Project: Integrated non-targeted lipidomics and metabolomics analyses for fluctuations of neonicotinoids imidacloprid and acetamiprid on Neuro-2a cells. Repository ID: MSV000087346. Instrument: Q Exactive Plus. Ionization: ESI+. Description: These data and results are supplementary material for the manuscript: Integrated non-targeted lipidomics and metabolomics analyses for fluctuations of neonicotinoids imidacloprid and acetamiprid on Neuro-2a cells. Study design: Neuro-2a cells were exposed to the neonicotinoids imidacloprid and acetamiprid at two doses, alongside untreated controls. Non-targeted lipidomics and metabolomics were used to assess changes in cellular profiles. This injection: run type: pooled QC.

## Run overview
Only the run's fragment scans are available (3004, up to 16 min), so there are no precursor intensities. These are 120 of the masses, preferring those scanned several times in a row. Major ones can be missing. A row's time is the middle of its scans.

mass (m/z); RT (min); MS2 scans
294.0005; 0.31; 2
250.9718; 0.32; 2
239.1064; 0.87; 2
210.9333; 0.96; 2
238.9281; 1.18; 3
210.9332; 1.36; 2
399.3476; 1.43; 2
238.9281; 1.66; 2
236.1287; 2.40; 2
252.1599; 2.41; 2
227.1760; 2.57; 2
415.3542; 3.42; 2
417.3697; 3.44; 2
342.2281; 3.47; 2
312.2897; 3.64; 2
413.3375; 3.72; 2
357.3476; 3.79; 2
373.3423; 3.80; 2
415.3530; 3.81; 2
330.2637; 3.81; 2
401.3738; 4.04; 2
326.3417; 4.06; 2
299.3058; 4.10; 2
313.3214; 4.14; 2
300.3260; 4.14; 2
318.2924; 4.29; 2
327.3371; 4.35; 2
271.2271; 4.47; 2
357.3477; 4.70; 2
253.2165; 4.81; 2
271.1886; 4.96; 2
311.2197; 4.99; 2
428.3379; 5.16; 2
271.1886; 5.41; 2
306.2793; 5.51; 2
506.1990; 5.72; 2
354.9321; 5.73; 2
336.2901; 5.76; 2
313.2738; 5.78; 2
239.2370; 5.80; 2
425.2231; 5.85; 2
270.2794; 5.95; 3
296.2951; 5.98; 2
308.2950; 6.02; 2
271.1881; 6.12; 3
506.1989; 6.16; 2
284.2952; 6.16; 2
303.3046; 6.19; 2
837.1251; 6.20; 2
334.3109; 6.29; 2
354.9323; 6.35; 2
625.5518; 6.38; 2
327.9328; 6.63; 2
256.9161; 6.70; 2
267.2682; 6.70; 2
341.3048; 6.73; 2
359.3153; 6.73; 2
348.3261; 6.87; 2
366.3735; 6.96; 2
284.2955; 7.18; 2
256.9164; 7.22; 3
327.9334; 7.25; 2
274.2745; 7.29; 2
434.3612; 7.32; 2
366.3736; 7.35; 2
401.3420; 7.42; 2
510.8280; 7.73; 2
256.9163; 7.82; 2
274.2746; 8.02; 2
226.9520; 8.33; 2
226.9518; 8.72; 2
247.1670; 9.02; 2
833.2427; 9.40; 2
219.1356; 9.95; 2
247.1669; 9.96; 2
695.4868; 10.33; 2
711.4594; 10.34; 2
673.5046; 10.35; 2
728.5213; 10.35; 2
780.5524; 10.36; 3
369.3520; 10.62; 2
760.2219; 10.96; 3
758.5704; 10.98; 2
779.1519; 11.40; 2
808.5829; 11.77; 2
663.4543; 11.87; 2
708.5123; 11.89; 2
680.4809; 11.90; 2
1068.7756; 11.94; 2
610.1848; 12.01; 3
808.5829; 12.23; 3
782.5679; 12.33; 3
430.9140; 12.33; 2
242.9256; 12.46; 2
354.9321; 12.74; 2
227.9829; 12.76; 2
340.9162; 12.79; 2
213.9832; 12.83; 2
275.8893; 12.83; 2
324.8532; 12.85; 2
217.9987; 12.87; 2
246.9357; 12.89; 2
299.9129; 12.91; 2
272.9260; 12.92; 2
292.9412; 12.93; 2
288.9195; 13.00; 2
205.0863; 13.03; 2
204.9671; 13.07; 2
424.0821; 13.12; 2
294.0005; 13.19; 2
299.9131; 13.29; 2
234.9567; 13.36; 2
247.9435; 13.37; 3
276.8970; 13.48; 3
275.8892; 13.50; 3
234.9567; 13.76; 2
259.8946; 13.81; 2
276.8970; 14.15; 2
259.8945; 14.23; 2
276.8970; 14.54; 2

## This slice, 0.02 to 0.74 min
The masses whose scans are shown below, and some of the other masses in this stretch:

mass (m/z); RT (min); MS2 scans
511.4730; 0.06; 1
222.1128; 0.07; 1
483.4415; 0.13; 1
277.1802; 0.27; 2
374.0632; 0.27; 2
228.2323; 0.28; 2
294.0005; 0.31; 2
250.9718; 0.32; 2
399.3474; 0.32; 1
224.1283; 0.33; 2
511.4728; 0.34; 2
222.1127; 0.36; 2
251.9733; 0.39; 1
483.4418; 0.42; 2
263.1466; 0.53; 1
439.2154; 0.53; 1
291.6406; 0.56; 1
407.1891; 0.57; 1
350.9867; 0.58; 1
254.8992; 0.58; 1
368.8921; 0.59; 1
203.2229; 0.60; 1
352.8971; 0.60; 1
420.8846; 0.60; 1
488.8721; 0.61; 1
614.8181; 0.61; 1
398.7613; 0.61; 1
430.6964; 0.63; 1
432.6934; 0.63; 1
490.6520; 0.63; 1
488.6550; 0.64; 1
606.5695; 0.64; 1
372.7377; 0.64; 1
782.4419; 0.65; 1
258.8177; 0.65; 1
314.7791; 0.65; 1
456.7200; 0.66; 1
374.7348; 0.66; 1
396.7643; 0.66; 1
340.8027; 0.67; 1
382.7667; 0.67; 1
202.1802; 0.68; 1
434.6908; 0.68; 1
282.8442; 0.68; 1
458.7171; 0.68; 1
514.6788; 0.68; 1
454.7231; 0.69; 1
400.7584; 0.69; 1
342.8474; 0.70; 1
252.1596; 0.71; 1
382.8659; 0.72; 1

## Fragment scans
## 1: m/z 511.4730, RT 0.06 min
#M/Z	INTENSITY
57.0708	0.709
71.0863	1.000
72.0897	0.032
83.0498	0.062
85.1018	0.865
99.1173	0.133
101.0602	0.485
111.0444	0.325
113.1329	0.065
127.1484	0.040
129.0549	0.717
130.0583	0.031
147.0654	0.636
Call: Composition C32H63O4+; not identified further.
Peak assignments:
  147.0654 C6H11O4+
  129.0549 C6H9O3+
  113.1329 C8H17+
  111.0444 C6H7O2+
  101.0602 C5H9O2+
  99.1173 C7H15+
  85.1018 C6H13+
  83.0498 C5H7O+
  71.0863 C5H11+
  57.0708 C4H9+

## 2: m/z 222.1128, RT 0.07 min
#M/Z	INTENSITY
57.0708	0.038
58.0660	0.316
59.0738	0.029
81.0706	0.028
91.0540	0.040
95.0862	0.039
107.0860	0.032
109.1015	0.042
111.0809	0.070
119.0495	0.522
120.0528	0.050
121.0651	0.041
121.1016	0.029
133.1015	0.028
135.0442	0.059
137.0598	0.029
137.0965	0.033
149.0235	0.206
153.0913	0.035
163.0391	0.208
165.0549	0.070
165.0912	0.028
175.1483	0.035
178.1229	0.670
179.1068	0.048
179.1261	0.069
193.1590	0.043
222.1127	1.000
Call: Composition C12H16NO3+; not identified further.
Peak assignments:
  222.1127 C12H16NO3+ (precursor)
  179.1068 C11H15O2+ (HNCO lost)
  178.1229 C11H16NO+ (CO2 lost)
  165.0912 C10H13O2+ (C2H3NO lost)
  165.0549 C9H9O3+ (C3H7N lost)
  163.0391 C9H7O3+ (C3H9N lost)
  153.0913 C9H13O2+ (C3H3NO lost)
  149.0235 C8H5O3+ (C4H11N lost)
  137.0965 C9H13O+ (C3H3NO2 lost)
  137.0598 C8H9O2+ (C4H7NO lost)
  135.0442 C8H7O2+ (C4H9NO lost)
  133.1015 C10H13+ (C2H3NO3 lost)
  121.1016 C9H13+
  121.0651 C8H9O+
  119.0495 C8H7O+
  111.0809 C7H11O+
  109.1015 C8H13+
  107.0860 C8H11+
  95.0862 C7H11+
  91.0540 C7H7+
  81.0706 C6H9+
  58.0660 C3H8N+
  57.0708 C4H9+

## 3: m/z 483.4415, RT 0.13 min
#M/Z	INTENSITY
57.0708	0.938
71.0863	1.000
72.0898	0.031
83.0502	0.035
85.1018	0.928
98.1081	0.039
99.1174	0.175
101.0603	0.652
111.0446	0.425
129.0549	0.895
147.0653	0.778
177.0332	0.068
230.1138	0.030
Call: Composition C30H59O4+; not identified further.
Peak assignments:
  147.0653 C6H11O4+
  129.0549 C6H9O3+
  111.0446 C6H7O2+
  101.0603 C5H9O2+
  99.1174 C7H15+
  85.1018 C6H13+
  71.0863 C5H11+
  57.0708 C4H9+

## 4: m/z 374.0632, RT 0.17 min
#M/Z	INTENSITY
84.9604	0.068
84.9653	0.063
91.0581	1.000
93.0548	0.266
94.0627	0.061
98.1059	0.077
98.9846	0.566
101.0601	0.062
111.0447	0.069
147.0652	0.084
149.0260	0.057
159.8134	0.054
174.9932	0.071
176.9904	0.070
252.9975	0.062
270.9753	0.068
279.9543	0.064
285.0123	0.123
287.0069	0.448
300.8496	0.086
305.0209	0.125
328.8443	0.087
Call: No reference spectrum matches. Formula: undetermined. Small ions: 111.0447 C6H7O2+, 101.0601 C5H9O2+, 93.0548 C3H9O3+.

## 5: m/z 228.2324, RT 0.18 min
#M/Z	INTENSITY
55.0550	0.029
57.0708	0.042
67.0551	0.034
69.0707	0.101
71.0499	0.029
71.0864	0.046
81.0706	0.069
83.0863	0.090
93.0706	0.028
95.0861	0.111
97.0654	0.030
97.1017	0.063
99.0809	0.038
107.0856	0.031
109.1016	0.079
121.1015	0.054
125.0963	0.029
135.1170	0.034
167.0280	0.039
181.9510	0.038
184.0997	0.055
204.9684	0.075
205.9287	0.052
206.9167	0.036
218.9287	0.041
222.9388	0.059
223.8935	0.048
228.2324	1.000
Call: Composition C14H30NO+; not identified further.
Peak assignments:
  228.2324 C14H30NO+ (precursor)
  125.0963 C8H13O+
  121.1015 C9H13+
  109.1016 C8H13+
  107.0856 C8H11+
  99.0809 C6H11O+
  97.1017 C7H13+
  97.0654 C6H9O+
  95.0861 C7H11+
  93.0706 C7H9+
  83.0863 C6H11+
  81.0706 C6H9+
  71.0864 C5H11+
  71.0499 C4H7O+
  69.0707 C5H9+
  67.0551 C5H7+
  57.0708 C4H9+
  55.0550 C4H7+

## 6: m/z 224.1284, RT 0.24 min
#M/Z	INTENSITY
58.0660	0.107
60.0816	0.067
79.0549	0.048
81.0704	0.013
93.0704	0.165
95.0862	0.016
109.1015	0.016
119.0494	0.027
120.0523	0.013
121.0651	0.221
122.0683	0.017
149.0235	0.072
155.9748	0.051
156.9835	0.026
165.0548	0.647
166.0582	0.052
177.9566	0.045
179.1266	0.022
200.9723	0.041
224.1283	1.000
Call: Composition C12H18NO3+; not identified further.
Peak assignments:
  224.1283 C12H18NO3+ (precursor)
  165.0548 C9H9O3+ (C3H9N lost)
  121.0651 C8H9O+
  119.0494 C8H7O+
  93.0704 C7H9+
  79.0549 C6H7+
  60.0816 C3H10N+
  58.0660 C3H8N+

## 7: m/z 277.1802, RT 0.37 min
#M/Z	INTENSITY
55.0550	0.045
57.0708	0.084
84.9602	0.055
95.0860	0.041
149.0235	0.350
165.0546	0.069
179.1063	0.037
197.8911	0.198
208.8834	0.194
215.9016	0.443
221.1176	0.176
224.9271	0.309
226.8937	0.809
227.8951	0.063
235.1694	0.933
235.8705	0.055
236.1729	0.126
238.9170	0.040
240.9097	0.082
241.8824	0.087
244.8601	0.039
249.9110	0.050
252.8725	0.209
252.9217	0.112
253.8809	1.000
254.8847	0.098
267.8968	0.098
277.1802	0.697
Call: Tentative composition C17H25O3+. Some main peaks are unassigned, so the spectrum may be mixed.

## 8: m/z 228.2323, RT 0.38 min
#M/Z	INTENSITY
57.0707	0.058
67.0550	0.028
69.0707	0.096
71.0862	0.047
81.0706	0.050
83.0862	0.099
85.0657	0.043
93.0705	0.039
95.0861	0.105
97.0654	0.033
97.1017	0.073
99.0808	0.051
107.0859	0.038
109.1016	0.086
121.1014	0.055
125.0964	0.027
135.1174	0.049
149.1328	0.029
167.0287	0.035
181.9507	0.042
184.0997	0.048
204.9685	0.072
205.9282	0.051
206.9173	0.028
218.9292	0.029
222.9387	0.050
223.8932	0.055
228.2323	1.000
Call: Composition C14H30NO+; not identified further.
Peak assignments:
  228.2323 C14H30NO+ (precursor)
  125.0964 C8H13O+
  121.1014 C9H13+
  109.1016 C8H13+
  107.0859 C8H11+
  99.0808 C6H11O+
  97.1017 C7H13+
  97.0654 C6H9O+
  95.0861 C7H11+
  93.0705 C7H9+
  85.0657 C5H9O+
  83.0862 C6H11+
  81.0706 C6H9+
  71.0862 C5H11+
  69.0707 C5H9+
  67.0550 C5H7+
  57.0707 C4H9+

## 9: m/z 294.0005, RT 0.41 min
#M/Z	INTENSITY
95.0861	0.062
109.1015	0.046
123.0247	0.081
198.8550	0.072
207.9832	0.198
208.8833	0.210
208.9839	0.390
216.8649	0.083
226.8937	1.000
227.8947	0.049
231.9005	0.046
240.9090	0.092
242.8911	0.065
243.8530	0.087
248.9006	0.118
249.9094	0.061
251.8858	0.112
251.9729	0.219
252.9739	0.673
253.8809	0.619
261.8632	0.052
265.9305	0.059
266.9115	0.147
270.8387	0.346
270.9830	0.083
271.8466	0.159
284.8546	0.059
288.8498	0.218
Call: Likely inorganic or metal-containing ion.

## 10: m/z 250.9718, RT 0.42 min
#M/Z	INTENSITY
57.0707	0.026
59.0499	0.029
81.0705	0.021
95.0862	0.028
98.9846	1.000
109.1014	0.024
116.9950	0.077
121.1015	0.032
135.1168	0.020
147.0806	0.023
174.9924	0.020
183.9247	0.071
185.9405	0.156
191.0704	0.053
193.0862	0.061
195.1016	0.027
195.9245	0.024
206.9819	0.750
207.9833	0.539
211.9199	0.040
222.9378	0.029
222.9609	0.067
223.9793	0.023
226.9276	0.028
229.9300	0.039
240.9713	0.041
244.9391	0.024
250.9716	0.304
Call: Likely inorganic or metal-containing ion.

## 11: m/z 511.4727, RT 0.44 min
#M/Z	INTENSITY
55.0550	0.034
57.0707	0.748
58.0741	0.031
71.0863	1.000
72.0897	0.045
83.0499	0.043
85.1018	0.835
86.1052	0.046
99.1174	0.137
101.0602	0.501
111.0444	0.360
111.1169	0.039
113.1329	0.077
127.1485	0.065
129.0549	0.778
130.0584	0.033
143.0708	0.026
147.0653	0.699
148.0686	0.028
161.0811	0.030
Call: Composition C32H63O4+; not identified further. Likely class: Fatty Acyls.
Peak assignments:
  147.0653 C6H11O4+
  129.0549 C6H9O3+
  127.1485 C9H19+
  113.1329 C8H17+
  111.0444 C6H7O2+
  101.0602 C5H9O2+
  99.1174 C7H15+
  85.1018 C6H13+
  83.0499 C5H7O+
  71.0863 C5H11+
  57.0707 C4H9+

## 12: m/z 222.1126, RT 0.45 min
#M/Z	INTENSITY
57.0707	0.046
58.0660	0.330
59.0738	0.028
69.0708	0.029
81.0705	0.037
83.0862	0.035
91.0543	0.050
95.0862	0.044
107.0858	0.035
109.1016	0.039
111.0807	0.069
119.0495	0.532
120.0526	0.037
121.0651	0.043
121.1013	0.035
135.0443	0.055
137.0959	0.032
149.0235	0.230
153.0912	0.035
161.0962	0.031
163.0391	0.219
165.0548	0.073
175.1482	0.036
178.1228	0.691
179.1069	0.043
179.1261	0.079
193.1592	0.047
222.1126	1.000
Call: Composition C12H16NO3+; not identified further.
Peak assignments:
  222.1126 C12H16NO3+ (precursor)
  179.1069 C11H15O2+ (HNCO lost)
  178.1228 C11H16NO+ (CO2 lost)
  165.0548 C9H9O3+ (C3H7N lost)
  163.0391 C9H7O3+ (C3H9N lost)
  161.0962 C11H13O+ (CH3NO2 lost)
  153.0912 C9H13O2+ (C3H3NO lost)
  149.0235 C8H5O3+ (C4H11N lost)
  137.0959 C9H13O+ (C3H3NO2 lost)
  135.0443 C8H7O2+ (C4H9NO lost)
  121.1013 C9H13+
  121.0651 C8H9O+
  119.0495 C8H7O+
  111.0807 C7H11O+
  109.1016 C8H13+
  107.0858 C8H11+
  95.0862 C7H11+
  91.0543 C7H7+
  83.0862 C6H11+
  81.0705 C6H9+
  69.0708 C5H9+
  58.0660 C3H8N+
  57.0707 C4H9+

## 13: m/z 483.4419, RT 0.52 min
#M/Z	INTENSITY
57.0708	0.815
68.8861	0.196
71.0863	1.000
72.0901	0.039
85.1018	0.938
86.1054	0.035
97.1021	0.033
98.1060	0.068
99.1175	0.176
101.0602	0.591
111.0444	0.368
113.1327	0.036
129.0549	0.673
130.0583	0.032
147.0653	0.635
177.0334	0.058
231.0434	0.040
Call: Composition C30H59O4+; not identified further.
Peak assignments:
  147.0653 C6H11O4+
  129.0549 C6H9O3+
  111.0444 C6H7O2+
  101.0602 C5H9O2+
  99.1175 C7H15+
  85.1018 C6H13+
  71.0863 C5H11+
  57.0708 C4H9+

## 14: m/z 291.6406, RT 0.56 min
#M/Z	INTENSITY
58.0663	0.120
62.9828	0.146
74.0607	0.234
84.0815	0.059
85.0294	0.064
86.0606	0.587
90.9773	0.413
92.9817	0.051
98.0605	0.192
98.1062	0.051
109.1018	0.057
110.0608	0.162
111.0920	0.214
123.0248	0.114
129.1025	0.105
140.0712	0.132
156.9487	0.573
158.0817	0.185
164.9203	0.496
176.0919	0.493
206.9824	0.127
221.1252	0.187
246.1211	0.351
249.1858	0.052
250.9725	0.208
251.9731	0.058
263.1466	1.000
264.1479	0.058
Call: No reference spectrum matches. Formula: undetermined. Small ions: 86.0606 C4H8NO+, 85.0294 C4H5O2+, 84.0815 C5H10N+, 74.0607 C3H8NO+.

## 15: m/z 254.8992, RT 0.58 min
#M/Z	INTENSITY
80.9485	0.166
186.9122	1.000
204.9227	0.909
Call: Likely inorganic or metal-containing ion.

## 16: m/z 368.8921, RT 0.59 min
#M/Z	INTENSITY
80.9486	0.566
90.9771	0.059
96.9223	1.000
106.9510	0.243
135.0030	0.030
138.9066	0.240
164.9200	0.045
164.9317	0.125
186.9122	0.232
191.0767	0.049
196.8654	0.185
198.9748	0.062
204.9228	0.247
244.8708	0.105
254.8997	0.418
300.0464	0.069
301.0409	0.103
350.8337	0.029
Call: Likely inorganic or metal-containing ion.

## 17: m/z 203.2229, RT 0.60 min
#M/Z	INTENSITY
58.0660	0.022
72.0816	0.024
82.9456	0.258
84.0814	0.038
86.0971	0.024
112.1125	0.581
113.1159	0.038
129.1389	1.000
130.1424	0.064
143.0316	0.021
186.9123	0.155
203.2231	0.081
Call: Level 2: Spermine | C10H26N4 | [M+H]+ | NCCCNCCCCNCCCN.
Peak assignments:
  203.2231 C10H27N4+ (precursor)
  129.1389 C7H17N2+ (*CCCCNCCCN)
  84.0814 C5H10N+
  72.0816 C4H10N+
  58.0660 C3H8N+

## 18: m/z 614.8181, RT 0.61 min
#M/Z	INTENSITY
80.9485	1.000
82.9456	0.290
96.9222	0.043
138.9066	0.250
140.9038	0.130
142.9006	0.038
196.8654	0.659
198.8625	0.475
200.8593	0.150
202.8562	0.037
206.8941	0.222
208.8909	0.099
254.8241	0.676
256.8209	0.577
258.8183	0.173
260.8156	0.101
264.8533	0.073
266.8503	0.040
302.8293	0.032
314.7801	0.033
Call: Likely inorganic or metal-containing ion.

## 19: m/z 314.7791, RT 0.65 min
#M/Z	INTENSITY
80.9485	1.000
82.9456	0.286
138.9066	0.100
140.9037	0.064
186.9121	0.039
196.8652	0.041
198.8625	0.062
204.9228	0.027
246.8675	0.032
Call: Likely inorganic or metal-containing ion.

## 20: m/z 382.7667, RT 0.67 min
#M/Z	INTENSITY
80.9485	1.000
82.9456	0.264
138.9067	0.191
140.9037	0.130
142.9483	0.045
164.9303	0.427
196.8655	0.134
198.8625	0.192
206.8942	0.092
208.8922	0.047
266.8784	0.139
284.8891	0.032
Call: Likely inorganic or metal-containing ion.

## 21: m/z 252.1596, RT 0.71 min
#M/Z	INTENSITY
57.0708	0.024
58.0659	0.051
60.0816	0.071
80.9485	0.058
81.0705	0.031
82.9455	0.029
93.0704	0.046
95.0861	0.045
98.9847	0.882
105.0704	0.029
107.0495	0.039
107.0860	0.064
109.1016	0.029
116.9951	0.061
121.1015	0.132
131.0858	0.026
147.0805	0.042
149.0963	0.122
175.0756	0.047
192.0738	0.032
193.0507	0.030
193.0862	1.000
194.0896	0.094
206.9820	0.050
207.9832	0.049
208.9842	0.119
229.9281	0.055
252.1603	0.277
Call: Composition C14H22NO3+; not identified further.
Peak assignments:
  252.1603 C14H22NO3+ (precursor)
  193.0862 C11H13O3+ (C3H9N lost)
  175.0756 C11H11O2+
  149.0963 C10H13O+
  147.0805 C10H11O+
  121.1015 C9H13+
  107.0860 C8H11+
  95.0861 C7H11+
  93.0704 C7H9+
  60.0816 C3H10N+
  58.0659 C3H8N+

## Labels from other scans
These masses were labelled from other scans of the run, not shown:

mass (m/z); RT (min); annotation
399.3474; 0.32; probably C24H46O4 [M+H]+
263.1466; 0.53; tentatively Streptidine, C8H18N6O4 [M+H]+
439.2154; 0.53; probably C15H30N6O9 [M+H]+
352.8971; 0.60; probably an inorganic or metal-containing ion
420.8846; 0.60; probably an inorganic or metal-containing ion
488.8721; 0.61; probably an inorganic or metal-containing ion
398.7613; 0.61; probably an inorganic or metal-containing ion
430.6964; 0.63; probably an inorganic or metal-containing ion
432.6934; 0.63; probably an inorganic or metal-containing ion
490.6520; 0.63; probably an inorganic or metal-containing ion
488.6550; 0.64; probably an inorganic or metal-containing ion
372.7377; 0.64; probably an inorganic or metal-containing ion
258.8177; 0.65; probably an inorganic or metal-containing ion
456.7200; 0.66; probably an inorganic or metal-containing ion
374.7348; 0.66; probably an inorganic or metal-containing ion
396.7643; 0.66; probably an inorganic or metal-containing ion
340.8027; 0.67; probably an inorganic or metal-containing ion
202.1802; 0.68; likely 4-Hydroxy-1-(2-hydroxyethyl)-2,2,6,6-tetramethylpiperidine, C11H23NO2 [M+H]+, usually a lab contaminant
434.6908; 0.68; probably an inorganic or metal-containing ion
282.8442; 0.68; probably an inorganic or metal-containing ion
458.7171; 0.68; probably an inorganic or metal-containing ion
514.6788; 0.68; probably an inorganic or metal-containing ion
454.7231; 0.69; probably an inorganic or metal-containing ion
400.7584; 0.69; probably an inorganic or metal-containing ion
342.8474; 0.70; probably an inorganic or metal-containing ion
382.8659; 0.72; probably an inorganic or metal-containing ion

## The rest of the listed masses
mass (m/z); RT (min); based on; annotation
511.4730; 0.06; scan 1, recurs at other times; C32H63O4+ (perhaps background, or a peak's tail)
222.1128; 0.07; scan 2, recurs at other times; C12H16NO3+ (perhaps background, or a peak's tail)
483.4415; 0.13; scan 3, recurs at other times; C30H59O4+ (perhaps background, or a peak's tail)
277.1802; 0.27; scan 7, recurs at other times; tentatively C17H25O3+ (the spectrum may be mixed) (perhaps background, or a peak's tail)
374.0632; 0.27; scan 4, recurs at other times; unknown (perhaps background, or a peak's tail)
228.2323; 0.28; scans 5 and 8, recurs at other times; C14H30NO+ (perhaps background, or a peak's tail)
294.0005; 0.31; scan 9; probably an inorganic or metal-containing ion
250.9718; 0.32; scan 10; probably an inorganic or metal-containing ion
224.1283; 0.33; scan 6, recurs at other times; C12H18NO3+ (perhaps background, or a peak's tail)
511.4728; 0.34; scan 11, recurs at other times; C32H63O4+ (perhaps background, or a peak's tail)
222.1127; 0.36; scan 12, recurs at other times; C12H16NO3+ (perhaps background, or a peak's tail)
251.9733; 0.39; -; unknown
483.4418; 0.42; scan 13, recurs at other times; C30H59O4+ (perhaps background, or a peak's tail)
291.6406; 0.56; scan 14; unknown
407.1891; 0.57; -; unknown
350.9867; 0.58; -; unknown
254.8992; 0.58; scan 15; probably an inorganic or metal-containing ion
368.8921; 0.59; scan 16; probably an inorganic or metal-containing ion
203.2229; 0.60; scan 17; putatively Spermine, C10H26N4 [M+H]+
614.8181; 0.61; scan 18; probably an inorganic or metal-containing ion
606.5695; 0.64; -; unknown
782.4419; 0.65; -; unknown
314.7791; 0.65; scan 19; probably an inorganic or metal-containing ion
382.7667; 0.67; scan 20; probably an inorganic or metal-containing ion
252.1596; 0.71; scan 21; C14H22NO3+